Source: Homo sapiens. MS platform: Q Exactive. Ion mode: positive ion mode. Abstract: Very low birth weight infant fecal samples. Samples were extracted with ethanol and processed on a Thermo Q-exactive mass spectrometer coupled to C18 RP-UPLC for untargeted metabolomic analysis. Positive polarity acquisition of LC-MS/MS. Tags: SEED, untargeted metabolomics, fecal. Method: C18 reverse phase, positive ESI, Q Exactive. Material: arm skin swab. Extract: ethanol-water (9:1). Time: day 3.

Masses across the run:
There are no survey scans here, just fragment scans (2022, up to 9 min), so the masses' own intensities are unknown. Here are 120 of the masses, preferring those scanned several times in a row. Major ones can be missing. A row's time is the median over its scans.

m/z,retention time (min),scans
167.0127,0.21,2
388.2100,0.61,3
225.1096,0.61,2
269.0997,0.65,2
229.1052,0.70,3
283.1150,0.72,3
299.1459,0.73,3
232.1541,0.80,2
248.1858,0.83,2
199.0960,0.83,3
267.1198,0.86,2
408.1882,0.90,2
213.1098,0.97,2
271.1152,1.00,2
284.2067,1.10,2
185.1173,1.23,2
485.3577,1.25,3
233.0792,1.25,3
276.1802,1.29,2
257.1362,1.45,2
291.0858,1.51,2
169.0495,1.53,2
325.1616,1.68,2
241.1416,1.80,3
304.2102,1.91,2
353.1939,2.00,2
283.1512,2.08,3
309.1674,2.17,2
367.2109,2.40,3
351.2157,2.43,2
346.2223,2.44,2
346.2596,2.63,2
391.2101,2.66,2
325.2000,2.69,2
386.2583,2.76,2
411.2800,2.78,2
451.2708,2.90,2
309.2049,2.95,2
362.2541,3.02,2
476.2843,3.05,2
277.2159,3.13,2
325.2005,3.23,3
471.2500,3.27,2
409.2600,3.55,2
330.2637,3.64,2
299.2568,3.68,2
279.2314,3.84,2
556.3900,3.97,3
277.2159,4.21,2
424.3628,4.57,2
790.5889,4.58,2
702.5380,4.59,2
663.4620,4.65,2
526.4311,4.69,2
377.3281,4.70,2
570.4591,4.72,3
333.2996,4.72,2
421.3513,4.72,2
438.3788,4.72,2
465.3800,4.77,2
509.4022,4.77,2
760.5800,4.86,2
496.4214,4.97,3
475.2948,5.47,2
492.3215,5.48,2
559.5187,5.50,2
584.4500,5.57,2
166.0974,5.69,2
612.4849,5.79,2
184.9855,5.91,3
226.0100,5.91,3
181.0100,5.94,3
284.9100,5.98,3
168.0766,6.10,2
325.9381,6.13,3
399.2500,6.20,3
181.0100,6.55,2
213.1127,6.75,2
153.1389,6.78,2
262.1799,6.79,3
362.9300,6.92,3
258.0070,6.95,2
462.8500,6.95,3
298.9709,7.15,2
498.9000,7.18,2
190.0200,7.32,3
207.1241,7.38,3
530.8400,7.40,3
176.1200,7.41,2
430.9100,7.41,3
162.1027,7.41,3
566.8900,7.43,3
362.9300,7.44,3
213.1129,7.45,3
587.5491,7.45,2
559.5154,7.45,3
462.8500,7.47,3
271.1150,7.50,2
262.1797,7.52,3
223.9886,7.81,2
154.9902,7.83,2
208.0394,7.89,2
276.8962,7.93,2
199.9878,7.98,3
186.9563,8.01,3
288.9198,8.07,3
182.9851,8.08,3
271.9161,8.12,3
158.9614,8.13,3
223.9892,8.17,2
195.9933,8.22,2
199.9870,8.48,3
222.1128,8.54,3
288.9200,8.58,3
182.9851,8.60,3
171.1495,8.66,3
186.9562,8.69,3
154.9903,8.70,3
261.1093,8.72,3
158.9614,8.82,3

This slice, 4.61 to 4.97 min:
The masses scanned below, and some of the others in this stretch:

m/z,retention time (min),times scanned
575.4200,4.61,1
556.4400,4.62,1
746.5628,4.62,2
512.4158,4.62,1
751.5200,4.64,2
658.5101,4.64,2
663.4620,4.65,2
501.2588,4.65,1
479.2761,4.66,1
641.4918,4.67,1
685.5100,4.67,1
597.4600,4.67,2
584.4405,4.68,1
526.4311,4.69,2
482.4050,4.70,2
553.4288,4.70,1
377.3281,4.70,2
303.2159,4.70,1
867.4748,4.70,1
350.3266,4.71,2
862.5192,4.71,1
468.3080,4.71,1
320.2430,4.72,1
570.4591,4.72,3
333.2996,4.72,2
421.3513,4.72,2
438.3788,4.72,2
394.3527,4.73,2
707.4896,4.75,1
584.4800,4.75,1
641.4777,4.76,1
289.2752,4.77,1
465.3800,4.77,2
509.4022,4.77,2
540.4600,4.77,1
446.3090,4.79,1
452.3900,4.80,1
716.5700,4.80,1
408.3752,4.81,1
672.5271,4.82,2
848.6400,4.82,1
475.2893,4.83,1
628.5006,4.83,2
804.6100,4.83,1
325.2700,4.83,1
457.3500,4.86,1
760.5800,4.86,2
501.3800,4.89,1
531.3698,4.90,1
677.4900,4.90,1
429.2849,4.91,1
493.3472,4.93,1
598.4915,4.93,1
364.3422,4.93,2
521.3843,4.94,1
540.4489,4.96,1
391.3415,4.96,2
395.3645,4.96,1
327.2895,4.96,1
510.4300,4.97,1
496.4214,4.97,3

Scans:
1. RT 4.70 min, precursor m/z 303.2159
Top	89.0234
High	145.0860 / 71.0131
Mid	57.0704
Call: [M+H]+ of C16H30O5; best candidate, uncertain: dibutyl 2-butoxybutanedioate, CCCCOC(=O)CC(OCCCC)C(=O)OCCCC.
Structure candidates for C16H30O5 [M+H]+, most likely first:
  dibutyl 2-butoxybutanedioate, CCCCOC(=O)CC(OCCCC)C(=O)OCCCC 60%
  bis(2-methylpropyl) 2-(2-methylpropoxy)butanedioate, CC(C)COC(=O)CC(OCC(C)C)C(=O)OCC(C)C 9%
  not listed 31%
Peaks:
  57.0704 C4H9+
  71.0131 C3H3O2+
  89.0234 C3H5O3+
  145.0860 C7H13O3+

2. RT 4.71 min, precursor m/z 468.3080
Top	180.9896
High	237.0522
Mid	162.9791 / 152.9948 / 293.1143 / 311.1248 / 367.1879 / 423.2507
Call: C22H47NO7P+; most likely C22H43O7P as [M+NH4]+. No structure assigned.
Peaks:
  152.9948 C3H6O5P+
  162.9791 C4H4O5P+
  180.9896 C4H6O6P+
  237.0522 C8H14O6P+
  311.1248 C12H24O7P+
  367.1879 C16H32O7P+
  423.2507 C20H40O7P+ loss of C2H7N

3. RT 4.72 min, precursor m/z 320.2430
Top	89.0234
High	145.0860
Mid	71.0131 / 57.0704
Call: Elutes with scan 1, and together they fit one molecule, C16H30O5, as [M+H]+ there and [M+NH4]+ here. [M+NH4]+ of C16H30O5; best candidate, uncertain: dibutyl 2-butoxybutanedioate, CCCCOC(=O)CC(OCCCC)C(=O)OCCCC.
Structure candidates for C16H30O5 [M+NH4]+, most likely first:
  dibutyl 2-butoxybutanedioate, CCCCOC(=O)CC(OCCCC)C(=O)OCCCC 55%
  bis(2-methylpropyl) 2-(2-methylpropoxy)butanedioate, CC(C)COC(=O)CC(OCC(C)C)C(=O)OCC(C)C 15%
  bis(2-methylpropyl) 2-butoxybutanedioate, CCCCOC(CC(=O)OCC(C)C)C(=O)OCC(C)C 4%
  not listed 26%
Peaks:
  57.0704 C4H9+
  71.0131 C3H3O2+
  89.0234 C3H5O3+
  145.0860 C7H13O3+

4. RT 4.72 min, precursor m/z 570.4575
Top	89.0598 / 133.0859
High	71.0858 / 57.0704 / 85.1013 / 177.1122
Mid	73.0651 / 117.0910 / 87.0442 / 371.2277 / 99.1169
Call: Tentatively CCCCCCCCCCCCCOCCOCCOCCOCCOCCOCCOCCOCCO or a related isomer (C29H60O9, [M+NH4]+). Likely class: Organooxygen compounds.
Structure candidates for C29H60O9 [M+NH4]+, most likely first:
  CCCCCCCCCCCCCOCCOCCOCCOCCOCCOCCOCCOCCO 41%
  CC(C)CCCCCCCCCCOCCOCCOCCOCCOCCOCCOCCOCCO 10%
  not listed 49%
Peaks:
  57.0704 C4H9+
  71.0858 C5H11+
  73.0651 C4H9O+
  85.1013 C6H13+
  87.0442 C4H7O2+
  89.0598 C4H9O2+
  99.1169 C7H15+
  117.0910 C6H13O2+
  133.0859 C6H13O3+
  177.1122 C8H17O4+
  371.2277 C16H35O9+

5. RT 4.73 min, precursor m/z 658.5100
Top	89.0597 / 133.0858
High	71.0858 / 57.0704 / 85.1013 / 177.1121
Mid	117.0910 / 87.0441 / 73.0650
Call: Tentatively C13-Alcohol-10-ethoxylate, CCCCCCCCCCCCCOCCOCCOCCOCCOCCOCCOCCOCCOCCOCCO or a related isomer (C33H68O11, [M+NH4]+). Likely class: Organooxygen compounds.
Structure candidates for C33H68O11 [M+NH4]+, most likely first:
  C13-Alcohol-10-ethoxylate, CCCCCCCCCCCCCOCCOCCOCCOCCOCCOCCOCCOCCOCCOCCO 38%
  CC(C)CCCCCCCCCCOCCOCCOCCOCCOCCOCCOCCOCCOCCOCCO 4%
  not listed 58%
Peaks:
  57.0704 C4H9+
  71.0858 C5H11+
  73.0650 C4H9O+
  85.1013 C6H13+
  87.0441 C4H7O2+
  89.0597 C4H9O2+
  117.0910 C6H13O2+
  133.0858 C6H13O3+
  177.1121 C8H17O4+

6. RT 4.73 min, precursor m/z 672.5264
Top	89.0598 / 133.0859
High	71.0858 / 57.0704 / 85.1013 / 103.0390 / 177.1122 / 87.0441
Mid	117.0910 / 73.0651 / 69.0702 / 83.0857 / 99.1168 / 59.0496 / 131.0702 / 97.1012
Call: Tentatively CCCCCCCCCCCCCCOCCOCCOCCOCCOCCOCCOCCOCCOCCOCCO or a related isomer (C34H70O11, [M+NH4]+). Likely class: Organooxygen compounds.
Peaks:
  57.0704 C4H9+
  59.0496 C3H7O+
  69.0702 C5H9+
  71.0858 C5H11+
  73.0651 C4H9O+
  83.0857 C6H11+
  85.1013 C6H13+
  87.0441 C4H7O2+
  89.0598 C4H9O2+
  97.1012 C7H13+
  99.1168 C7H15+
  103.0390 C4H7O3+
  117.0910 C6H13O2+
  131.0702 C6H11O3+
  133.0859 C6H13O3+
  177.1122 C8H17O4+

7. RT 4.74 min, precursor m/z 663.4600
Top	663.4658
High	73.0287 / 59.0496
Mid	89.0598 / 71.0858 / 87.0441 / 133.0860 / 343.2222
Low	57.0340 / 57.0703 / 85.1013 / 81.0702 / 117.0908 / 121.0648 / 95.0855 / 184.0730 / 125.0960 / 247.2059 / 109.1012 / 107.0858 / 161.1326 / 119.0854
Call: Small ions: 161.1326 C12H17+, 133.0860 C6H13O3+, 119.0854 C9H11+, 109.1012 C8H13+, 107.0858 C8H11+, 95.0855 C7H11+, 89.0598 C4H9O2+, 87.0441 C4H7O2+, 85.1013 C6H13+, 81.0702 C6H9+, 73.0287 C3H5O2+, 71.0858 C5H11+, 59.0496 C3H7O+, 57.0703 C4H9+, 57.0340 C3H5O+.

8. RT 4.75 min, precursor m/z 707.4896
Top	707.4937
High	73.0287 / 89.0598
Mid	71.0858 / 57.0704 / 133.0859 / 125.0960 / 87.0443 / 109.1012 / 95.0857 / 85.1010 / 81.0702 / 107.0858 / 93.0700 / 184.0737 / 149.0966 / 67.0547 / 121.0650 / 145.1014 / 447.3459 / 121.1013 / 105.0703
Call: Tentative composition C35H72NaO12+. Likely class: Organooxygen compounds. Another ion of the same compound would help confirm this.
Peaks:
  57.0704 C4H9+
  67.0547 C5H7+
  71.0858 C5H11+
  73.0287 C3H5O2+
  81.0702 C6H9+
  85.1010 C6H13+
  87.0443 C4H7O2+
  89.0598 C4H9O2+
  93.0700 C7H9+
  95.0857 C7H11+
  105.0703 C8H9+
  107.0858 C8H11+
  109.1012 C8H13+
  121.0650 C8H9O+
  133.0859 C6H13O3+
  145.1014 C11H13+
  149.0966 C10H13O+
  707.4937 C35H72NaO12+ precursor

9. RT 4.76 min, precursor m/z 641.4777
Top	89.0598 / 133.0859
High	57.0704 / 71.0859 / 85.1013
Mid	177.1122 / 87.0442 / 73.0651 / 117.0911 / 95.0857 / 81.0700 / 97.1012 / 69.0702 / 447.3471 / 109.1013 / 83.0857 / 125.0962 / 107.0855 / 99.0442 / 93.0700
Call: Small ions: 133.0859 C6H13O3+, 117.0911 C6H13O2+, 109.1013 C8H13+, 97.1012 C7H13+, 95.0857 C7H11+, 89.0598 C4H9O2+, 87.0442 C4H7O2+, 85.1013 C6H13+, 83.0857 C6H11+, 81.0700 C6H9+, 73.0651 C4H9O+, 71.0859 C5H11+, 69.0702 C5H9+, 57.0704 C4H9+.

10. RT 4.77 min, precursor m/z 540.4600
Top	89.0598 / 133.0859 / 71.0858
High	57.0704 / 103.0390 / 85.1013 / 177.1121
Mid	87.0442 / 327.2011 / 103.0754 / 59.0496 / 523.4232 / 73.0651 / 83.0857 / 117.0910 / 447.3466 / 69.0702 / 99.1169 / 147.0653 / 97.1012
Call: Small ions: 117.0910 C6H13O2+, 103.0754 C5H11O2+, 103.0390 C4H7O3+, 89.0598 C4H9O2+, 87.0442 C4H7O2+, 85.1013 C6H13+, 83.0857 C6H11+, 73.0651 C4H9O+, 71.0858 C5H11+, 59.0496 C3H7O+, 57.0704 C4H9+.

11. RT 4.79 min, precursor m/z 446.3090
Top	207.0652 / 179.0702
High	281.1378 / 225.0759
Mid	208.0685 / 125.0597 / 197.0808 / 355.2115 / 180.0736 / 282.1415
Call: C23H44NO7+; most likely C23H40O7 as [M+NH4]+. No structure assigned.
Peaks:
  125.0597 C7H9O2+
  179.0702 C10H11O3+
  197.0808 C10H13O4+
  207.0652 C11H11O4+
  225.0759 C11H13O5+

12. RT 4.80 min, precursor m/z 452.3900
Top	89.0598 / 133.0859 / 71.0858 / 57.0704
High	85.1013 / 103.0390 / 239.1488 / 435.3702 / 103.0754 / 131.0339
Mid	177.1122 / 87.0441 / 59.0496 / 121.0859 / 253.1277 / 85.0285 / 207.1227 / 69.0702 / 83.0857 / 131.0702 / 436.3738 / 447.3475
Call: Small ions: 103.0754 C5H11O2+, 103.0390 C4H7O3+, 89.0598 C4H9O2+, 87.0441 C4H7O2+, 85.1013 C6H13+, 85.0285 C4H5O2+, 83.0857 C6H11+, 71.0858 C5H11+, 69.0702 C5H9+, 59.0496 C3H7O+, 57.0704 C4H9+.

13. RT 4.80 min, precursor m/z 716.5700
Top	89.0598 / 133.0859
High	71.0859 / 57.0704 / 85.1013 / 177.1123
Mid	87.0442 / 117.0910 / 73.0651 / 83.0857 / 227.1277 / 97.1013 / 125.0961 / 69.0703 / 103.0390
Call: Small ions: 133.0859 C6H13O3+, 97.1013 C7H13+, 89.0598 C4H9O2+, 87.0442 C4H7O2+, 85.1013 C6H13+, 83.0857 C6H11+, 73.0651 C4H9O+, 71.0859 C5H11+, 57.0704 C4H9+. Candidate ion formulas, none certain: C40H78NO9+ 0.23.

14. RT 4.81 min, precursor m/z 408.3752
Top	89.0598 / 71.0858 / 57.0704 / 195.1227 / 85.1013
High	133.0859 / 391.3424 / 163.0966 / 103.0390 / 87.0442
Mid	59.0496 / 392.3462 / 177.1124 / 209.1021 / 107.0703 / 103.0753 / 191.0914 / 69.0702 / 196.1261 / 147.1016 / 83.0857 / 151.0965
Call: Small ions: 147.1016 C7H15O3+, 107.0703 C4H11O3+, 103.0390 C4H7O3+, 89.0598 C4H9O2+, 87.0442 C4H7O2+, 85.1013 C6H13+, 83.0857 C6H11+, 71.0858 C5H11+, 69.0702 C5H9+, 59.0496 C3H7O+, 57.0704 C4H9+.

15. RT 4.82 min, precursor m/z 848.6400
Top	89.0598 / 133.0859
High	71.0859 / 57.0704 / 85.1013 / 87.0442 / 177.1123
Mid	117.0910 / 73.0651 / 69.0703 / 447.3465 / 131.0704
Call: Small ions: 117.0910 C6H13O2+, 89.0598 C4H9O2+, 87.0442 C4H7O2+, 85.1013 C6H13+, 73.0651 C4H9O+, 71.0859 C5H11+, 69.0703 C5H9+, 57.0704 C4H9+.

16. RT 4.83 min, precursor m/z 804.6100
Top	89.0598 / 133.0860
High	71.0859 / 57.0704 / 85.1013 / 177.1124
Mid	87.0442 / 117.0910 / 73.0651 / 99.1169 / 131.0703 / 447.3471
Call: Tentatively CCCCCCCCCCCCCCOCCOCCOCCOCCOCCOCCOCCOCCOCCOCCOCCOCCOCCO or a related isomer (C40H82O14, [M+NH4]+). Likely class: Organooxygen compounds.
Peaks:
  57.0704 C4H9+
  71.0859 C5H11+
  73.0651 C4H9O+
  85.1013 C6H13+
  87.0442 C4H7O2+
  89.0598 C4H9O2+
  99.1169 C7H15+
  117.0910 C6H13O2+
  131.0703 C6H11O3+
  133.0860 C6H13O3+
  177.1124 C8H17O4+

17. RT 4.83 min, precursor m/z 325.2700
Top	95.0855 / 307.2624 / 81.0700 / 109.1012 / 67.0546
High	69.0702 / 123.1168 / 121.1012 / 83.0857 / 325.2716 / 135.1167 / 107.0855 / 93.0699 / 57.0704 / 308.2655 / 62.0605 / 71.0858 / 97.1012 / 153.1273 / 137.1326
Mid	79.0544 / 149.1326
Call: Small ions: 123.1168 C9H15+, 109.1012 C8H13+, 107.0855 C8H11+, 97.1012 C7H13+, 95.0855 C7H11+, 93.0699 C7H9+, 83.0857 C6H11+, 81.0700 C6H9+, 79.0544 C6H7+, 71.0858 C5H11+, 69.0702 C5H9+, 67.0546 C5H7+, 62.0605 C2H8NO+, 57.0704 C4H9+.

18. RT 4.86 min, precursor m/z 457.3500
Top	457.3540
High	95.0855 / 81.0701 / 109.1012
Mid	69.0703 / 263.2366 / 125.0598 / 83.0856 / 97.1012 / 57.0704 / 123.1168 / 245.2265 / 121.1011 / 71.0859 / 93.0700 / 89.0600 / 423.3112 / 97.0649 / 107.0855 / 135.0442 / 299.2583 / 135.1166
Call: Small ions: 135.1166 C10H15+, 125.0598 C7H9O2+, 123.1168 C9H15+, 109.1012 C8H13+, 107.0855 C8H11+, 97.1012 C7H13+, 97.0649 C6H9O+, 95.0855 C7H11+, 93.0700 C7H9+, 89.0600 C4H9O2+, 83.0856 C6H11+, 81.0701 C6H9+, 71.0859 C5H11+, 69.0703 C5H9+, 57.0704 C4H9+. Candidate ion formulas, none certain: C26H49O6+ 0.45.

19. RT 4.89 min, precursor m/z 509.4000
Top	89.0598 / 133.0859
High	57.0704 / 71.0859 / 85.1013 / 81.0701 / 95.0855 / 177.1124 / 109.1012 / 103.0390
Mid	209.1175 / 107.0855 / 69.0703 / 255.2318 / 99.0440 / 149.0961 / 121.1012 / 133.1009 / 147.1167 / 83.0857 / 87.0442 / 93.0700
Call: Small ions: 149.0961 C10H13O+, 147.1167 C11H15+, 133.1009 C10H13+, 133.0859 C6H13O3+, 109.1012 C8H13+, 107.0855 C8H11+, 103.0390 C4H7O3+, 99.0440 C5H7O2+, 95.0855 C7H11+, 93.0700 C7H9+, 89.0598 C4H9O2+, 87.0442 C4H7O2+, 85.1013 C6H13+, 83.0857 C6H11+, 81.0701 C6H9+, 71.0859 C5H11+, 69.0703 C5H9+, 57.0704 C4H9+.

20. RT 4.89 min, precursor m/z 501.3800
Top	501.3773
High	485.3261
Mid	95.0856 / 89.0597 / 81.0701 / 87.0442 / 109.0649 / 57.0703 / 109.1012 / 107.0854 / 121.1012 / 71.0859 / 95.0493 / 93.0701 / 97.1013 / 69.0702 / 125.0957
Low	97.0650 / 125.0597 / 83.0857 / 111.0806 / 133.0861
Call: Tentative composition C28H53O7+. This scan alone may not settle the call.
Peaks:
  57.0703 C4H9+
  69.0702 C5H9+
  71.0859 C5H11+
  81.0701 C6H9+
  83.0857 C6H11+
  87.0442 C4H7O2+
  93.0701 C7H9+
  95.0493 C6H7O+
  95.0856 C7H11+
  97.0650 C6H9O+
  97.1013 C7H13+
  107.0854 C8H11+
  109.0649 C7H9O+
  109.1012 C8H13+
  111.0806 C7H11O+
  125.0597 C7H9O2+
  501.3773 C28H53O7+ precursor

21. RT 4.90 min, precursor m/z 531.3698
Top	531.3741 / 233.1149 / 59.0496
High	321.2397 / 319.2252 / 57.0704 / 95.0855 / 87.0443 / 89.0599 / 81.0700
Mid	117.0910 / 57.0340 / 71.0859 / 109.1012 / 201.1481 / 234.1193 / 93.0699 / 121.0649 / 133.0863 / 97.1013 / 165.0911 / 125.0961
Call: Small ions: 133.0863 C6H13O3+, 121.0649 C8H9O+, 109.1012 C8H13+, 97.1013 C7H13+, 95.0855 C7H11+, 93.0699 C7H9+, 89.0599 C4H9O2+, 87.0443 C4H7O2+, 81.0700 C6H9+, 71.0859 C5H11+, 59.0496 C3H7O+, 57.0704 C4H9+, 57.0340 C3H5O+.

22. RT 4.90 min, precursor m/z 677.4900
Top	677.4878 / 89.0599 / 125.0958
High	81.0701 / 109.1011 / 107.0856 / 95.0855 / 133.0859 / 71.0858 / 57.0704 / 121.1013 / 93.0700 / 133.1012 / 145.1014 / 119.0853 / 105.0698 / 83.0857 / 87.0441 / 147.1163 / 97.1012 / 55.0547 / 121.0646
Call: Small ions: 147.1163 C11H15+, 145.1014 C11H13+, 133.1012 C10H13+, 133.0859 C6H13O3+, 119.0853 C9H11+, 109.1011 C8H13+, 107.0856 C8H11+, 105.0698 C8H9+, 97.1012 C7H13+, 95.0855 C7H11+, 93.0700 C7H9+, 89.0599 C4H9O2+, 87.0441 C4H7O2+, 83.0857 C6H11+, 81.0701 C6H9+, 71.0858 C5H11+, 57.0704 C4H9+, 55.0547 C4H7+.

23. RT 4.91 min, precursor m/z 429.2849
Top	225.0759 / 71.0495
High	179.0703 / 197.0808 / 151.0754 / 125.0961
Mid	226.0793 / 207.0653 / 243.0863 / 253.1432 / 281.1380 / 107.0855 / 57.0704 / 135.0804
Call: C23H41O7+; most likely C23H40O7 as [M+H]+. No structure assigned.
Peaks:
  57.0704 C4H9+
  71.0495 C4H7O+
  107.0855 C8H11+
  135.0804 C9H11O+
  151.0754 C9H11O2+
  179.0703 C10H11O3+
  197.0808 C10H13O4+
  207.0653 C11H11O4+
  225.0759 C11H13O5+
  243.0863 C11H15O6+
  253.1432 C14H21O4+

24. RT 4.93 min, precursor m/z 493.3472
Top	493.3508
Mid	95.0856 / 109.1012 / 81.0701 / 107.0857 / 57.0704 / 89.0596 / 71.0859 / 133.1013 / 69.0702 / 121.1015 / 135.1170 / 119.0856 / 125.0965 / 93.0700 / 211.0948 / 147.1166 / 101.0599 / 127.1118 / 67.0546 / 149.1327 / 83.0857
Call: Small ions: 149.1327 C11H17+, 147.1166 C11H15+, 135.1170 C10H15+, 133.1013 C10H13+, 127.1118 C8H15O+, 119.0856 C9H11+, 109.1012 C8H13+, 107.0857 C8H11+, 101.0599 C5H9O2+, 95.0856 C7H11+, 93.0700 C7H9+, 89.0596 C4H9O2+, 83.0857 C6H11+, 81.0701 C6H9+, 71.0859 C5H11+, 69.0702 C5H9+, 67.0546 C5H7+, 57.0704 C4H9+. Candidate ion formulas, none certain: C24H49N2O8+ 0.24.

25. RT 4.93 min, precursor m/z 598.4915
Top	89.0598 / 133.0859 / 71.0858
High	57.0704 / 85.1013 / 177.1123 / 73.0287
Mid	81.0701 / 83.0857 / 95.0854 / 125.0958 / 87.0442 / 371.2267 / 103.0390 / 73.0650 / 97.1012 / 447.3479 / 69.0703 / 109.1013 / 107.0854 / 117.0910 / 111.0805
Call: Tentatively CCCCCCCCCCCCCCCOCCOCCOCCOCCOCCOCCOCCOCCO or a related isomer (C31H64O9, [M+NH4]+). Likely class: Organooxygen compounds.
Peaks:
  57.0704 C4H9+
  69.0703 C5H9+
  71.0858 C5H11+
  73.0287 C3H5O2+
  73.0650 C4H9O+
  81.0701 C6H9+
  83.0857 C6H11+
  85.1013 C6H13+
  87.0442 C4H7O2+
  95.0854 C7H11+
  97.1012 C7H13+
  103.0390 C4H7O3+
  107.0854 C8H11+
  109.1013 C8H13+
  111.0805 C7H11O+
  117.0910 C6H13O2+
  371.2267 C16H35O9+

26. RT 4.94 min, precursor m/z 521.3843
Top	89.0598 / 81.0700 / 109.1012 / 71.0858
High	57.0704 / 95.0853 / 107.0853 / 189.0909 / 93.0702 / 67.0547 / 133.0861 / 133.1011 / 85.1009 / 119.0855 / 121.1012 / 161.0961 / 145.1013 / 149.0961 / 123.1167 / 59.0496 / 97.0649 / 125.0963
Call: Small ions: 149.0961 C10H13O+, 145.1013 C11H13+, 133.1011 C10H13+, 133.0861 C6H13O3+, 123.1167 C9H15+, 119.0855 C9H11+, 109.1012 C8H13+, 107.0853 C8H11+, 97.0649 C6H9O+, 95.0853 C7H11+, 93.0702 C7H9+, 89.0598 C4H9O2+, 85.1009 C6H13+, 81.0700 C6H9+, 71.0858 C5H11+, 67.0547 C5H7+, 59.0496 C3H7O+, 57.0704 C4H9+. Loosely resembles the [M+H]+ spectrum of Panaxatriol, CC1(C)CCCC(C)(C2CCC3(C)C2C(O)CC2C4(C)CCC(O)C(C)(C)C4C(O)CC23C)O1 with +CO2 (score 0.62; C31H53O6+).

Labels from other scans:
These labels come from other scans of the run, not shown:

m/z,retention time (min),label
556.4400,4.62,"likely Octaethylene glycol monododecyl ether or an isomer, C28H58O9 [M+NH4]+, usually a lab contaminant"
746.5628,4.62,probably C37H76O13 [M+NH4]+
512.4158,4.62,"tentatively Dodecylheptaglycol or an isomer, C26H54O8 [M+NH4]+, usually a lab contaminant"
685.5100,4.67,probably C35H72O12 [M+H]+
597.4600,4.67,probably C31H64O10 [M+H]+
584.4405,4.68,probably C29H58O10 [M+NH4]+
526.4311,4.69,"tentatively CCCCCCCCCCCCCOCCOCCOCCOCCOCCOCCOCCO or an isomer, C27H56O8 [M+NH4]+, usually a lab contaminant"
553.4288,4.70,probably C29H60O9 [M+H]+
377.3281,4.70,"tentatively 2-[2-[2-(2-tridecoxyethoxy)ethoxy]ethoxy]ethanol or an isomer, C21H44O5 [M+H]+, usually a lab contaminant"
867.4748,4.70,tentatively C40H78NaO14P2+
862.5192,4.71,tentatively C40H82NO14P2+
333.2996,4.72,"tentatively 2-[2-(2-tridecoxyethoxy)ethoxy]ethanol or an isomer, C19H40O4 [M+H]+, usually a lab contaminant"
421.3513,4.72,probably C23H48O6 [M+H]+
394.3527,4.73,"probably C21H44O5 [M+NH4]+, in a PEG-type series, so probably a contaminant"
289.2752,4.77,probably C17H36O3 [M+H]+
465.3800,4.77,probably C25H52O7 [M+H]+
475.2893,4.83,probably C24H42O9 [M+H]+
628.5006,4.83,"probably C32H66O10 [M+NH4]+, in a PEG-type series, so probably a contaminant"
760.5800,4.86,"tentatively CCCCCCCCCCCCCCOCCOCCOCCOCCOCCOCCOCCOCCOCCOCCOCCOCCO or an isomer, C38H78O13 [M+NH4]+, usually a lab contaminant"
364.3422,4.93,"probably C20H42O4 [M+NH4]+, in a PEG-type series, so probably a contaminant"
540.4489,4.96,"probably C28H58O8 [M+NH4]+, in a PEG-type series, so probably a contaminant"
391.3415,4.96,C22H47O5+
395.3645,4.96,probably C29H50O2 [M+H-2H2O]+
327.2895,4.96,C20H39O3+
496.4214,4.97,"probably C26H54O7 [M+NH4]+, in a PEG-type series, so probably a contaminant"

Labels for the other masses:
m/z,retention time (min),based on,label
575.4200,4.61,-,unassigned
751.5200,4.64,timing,probably [M+Na]+ of the molecule that gives 746.5628 (C37H76O13)
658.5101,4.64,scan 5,"tentatively C13-Alcohol-10-ethoxylate or an isomer, C33H68O11 [M+NH4]+, usually a lab contaminant"
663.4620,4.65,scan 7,unassigned
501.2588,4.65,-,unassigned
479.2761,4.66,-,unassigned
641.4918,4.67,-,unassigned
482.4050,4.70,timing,probably [M+NH4]+ of the molecule that gives 465.3800 (C25H52O7)
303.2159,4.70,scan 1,"tentatively dibutyl 2-butoxybutanedioate, C16H30O5 [M+H]+, usually a lab contaminant"
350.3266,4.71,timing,"probably [M+NH4]+ of the molecule that gives 333.2996 (tentatively 2-[2-(2-tridecoxyethoxy)ethoxy]ethanol or an isomer), usually a lab contaminant"
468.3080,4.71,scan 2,probably C22H43O7P [M+NH4]+
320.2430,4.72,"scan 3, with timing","probably [M+NH4]+ of the molecule that gives 303.2159 (tentatively dibutyl 2-butoxybutanedioate), usually a lab contaminant"
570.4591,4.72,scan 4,"tentatively CCCCCCCCCCCCCOCCOCCOCCOCCOCCOCCOCCOCCO or an isomer, C29H60O9 [M+NH4]+, usually a lab contaminant"
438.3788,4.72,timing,probably [M+NH4]+ of the molecule that gives 421.3513 (C23H48O6)
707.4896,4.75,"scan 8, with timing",probably [M+Na]+ of the molecule that gives 685.5100 (C35H72O12)
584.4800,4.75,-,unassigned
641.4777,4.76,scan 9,unassigned
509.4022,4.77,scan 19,unassigned
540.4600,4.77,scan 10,unassigned
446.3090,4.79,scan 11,probably C23H40O7 [M+NH4]+
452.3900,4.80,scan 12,unassigned
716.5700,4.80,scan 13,unassigned
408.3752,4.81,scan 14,unassigned
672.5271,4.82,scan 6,"tentatively CCCCCCCCCCCCCCOCCOCCOCCOCCOCCOCCOCCOCCOCCOCCO or an isomer, C34H70O11 [M+NH4]+, usually a lab contaminant"
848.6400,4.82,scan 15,unassigned
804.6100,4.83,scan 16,"tentatively CCCCCCCCCCCCCCOCCOCCOCCOCCOCCOCCOCCOCCOCCOCCOCCOCCOCCO or an isomer, C40H82O14 [M+NH4]+, usually a lab contaminant"
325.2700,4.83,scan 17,unassigned
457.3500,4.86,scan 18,unassigned
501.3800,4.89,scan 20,tentatively C28H53O7+
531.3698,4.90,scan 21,unassigned
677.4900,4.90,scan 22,unassigned
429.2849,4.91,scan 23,probably C23H40O7 [M+H]+
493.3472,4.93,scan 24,unassigned
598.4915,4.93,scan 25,"tentatively CCCCCCCCCCCCCCCOCCOCCOCCOCCOCCOCCOCCOCCO or an isomer, C31H64O9 [M+NH4]+, usually a lab contaminant"
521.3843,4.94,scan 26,unassigned
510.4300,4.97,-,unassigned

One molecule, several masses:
- At 4.62 min, 2 masses probably come from one molecule, C37H76O13: 746.5628 [M+NH4]+ and 751.5200 [M+Na]+.
- At 4.67 min, 2 masses probably come from one molecule, C35H72O12: 685.5100 [M+H]+ and 707.4896 [M+Na]+.
- At 4.70 min, 2 masses probably come from one molecule, tentatively dibutyl 2-butoxybutanedioate (C16H30O5), usually a lab contaminant: 303.2159 [M+H]+ and 320.2430 [M+NH4]+.
- At 4.72 min, 2 masses probably come from one molecule, tentatively 2-[2-(2-tridecoxyethoxy)ethoxy]ethanol or an isomer (C19H40O4), usually a lab contaminant: 333.2996 [M+H]+ and 350.3266 [M+NH4]+.
- At 4.72 min, 2 masses probably come from one molecule, C23H48O6: 421.3513 [M+H]+ and 438.3788 [M+NH4]+.
- At 4.77 min, 2 masses probably come from one molecule, C25H52O7: 465.3800 [M+H]+ and 482.4050 [M+NH4]+.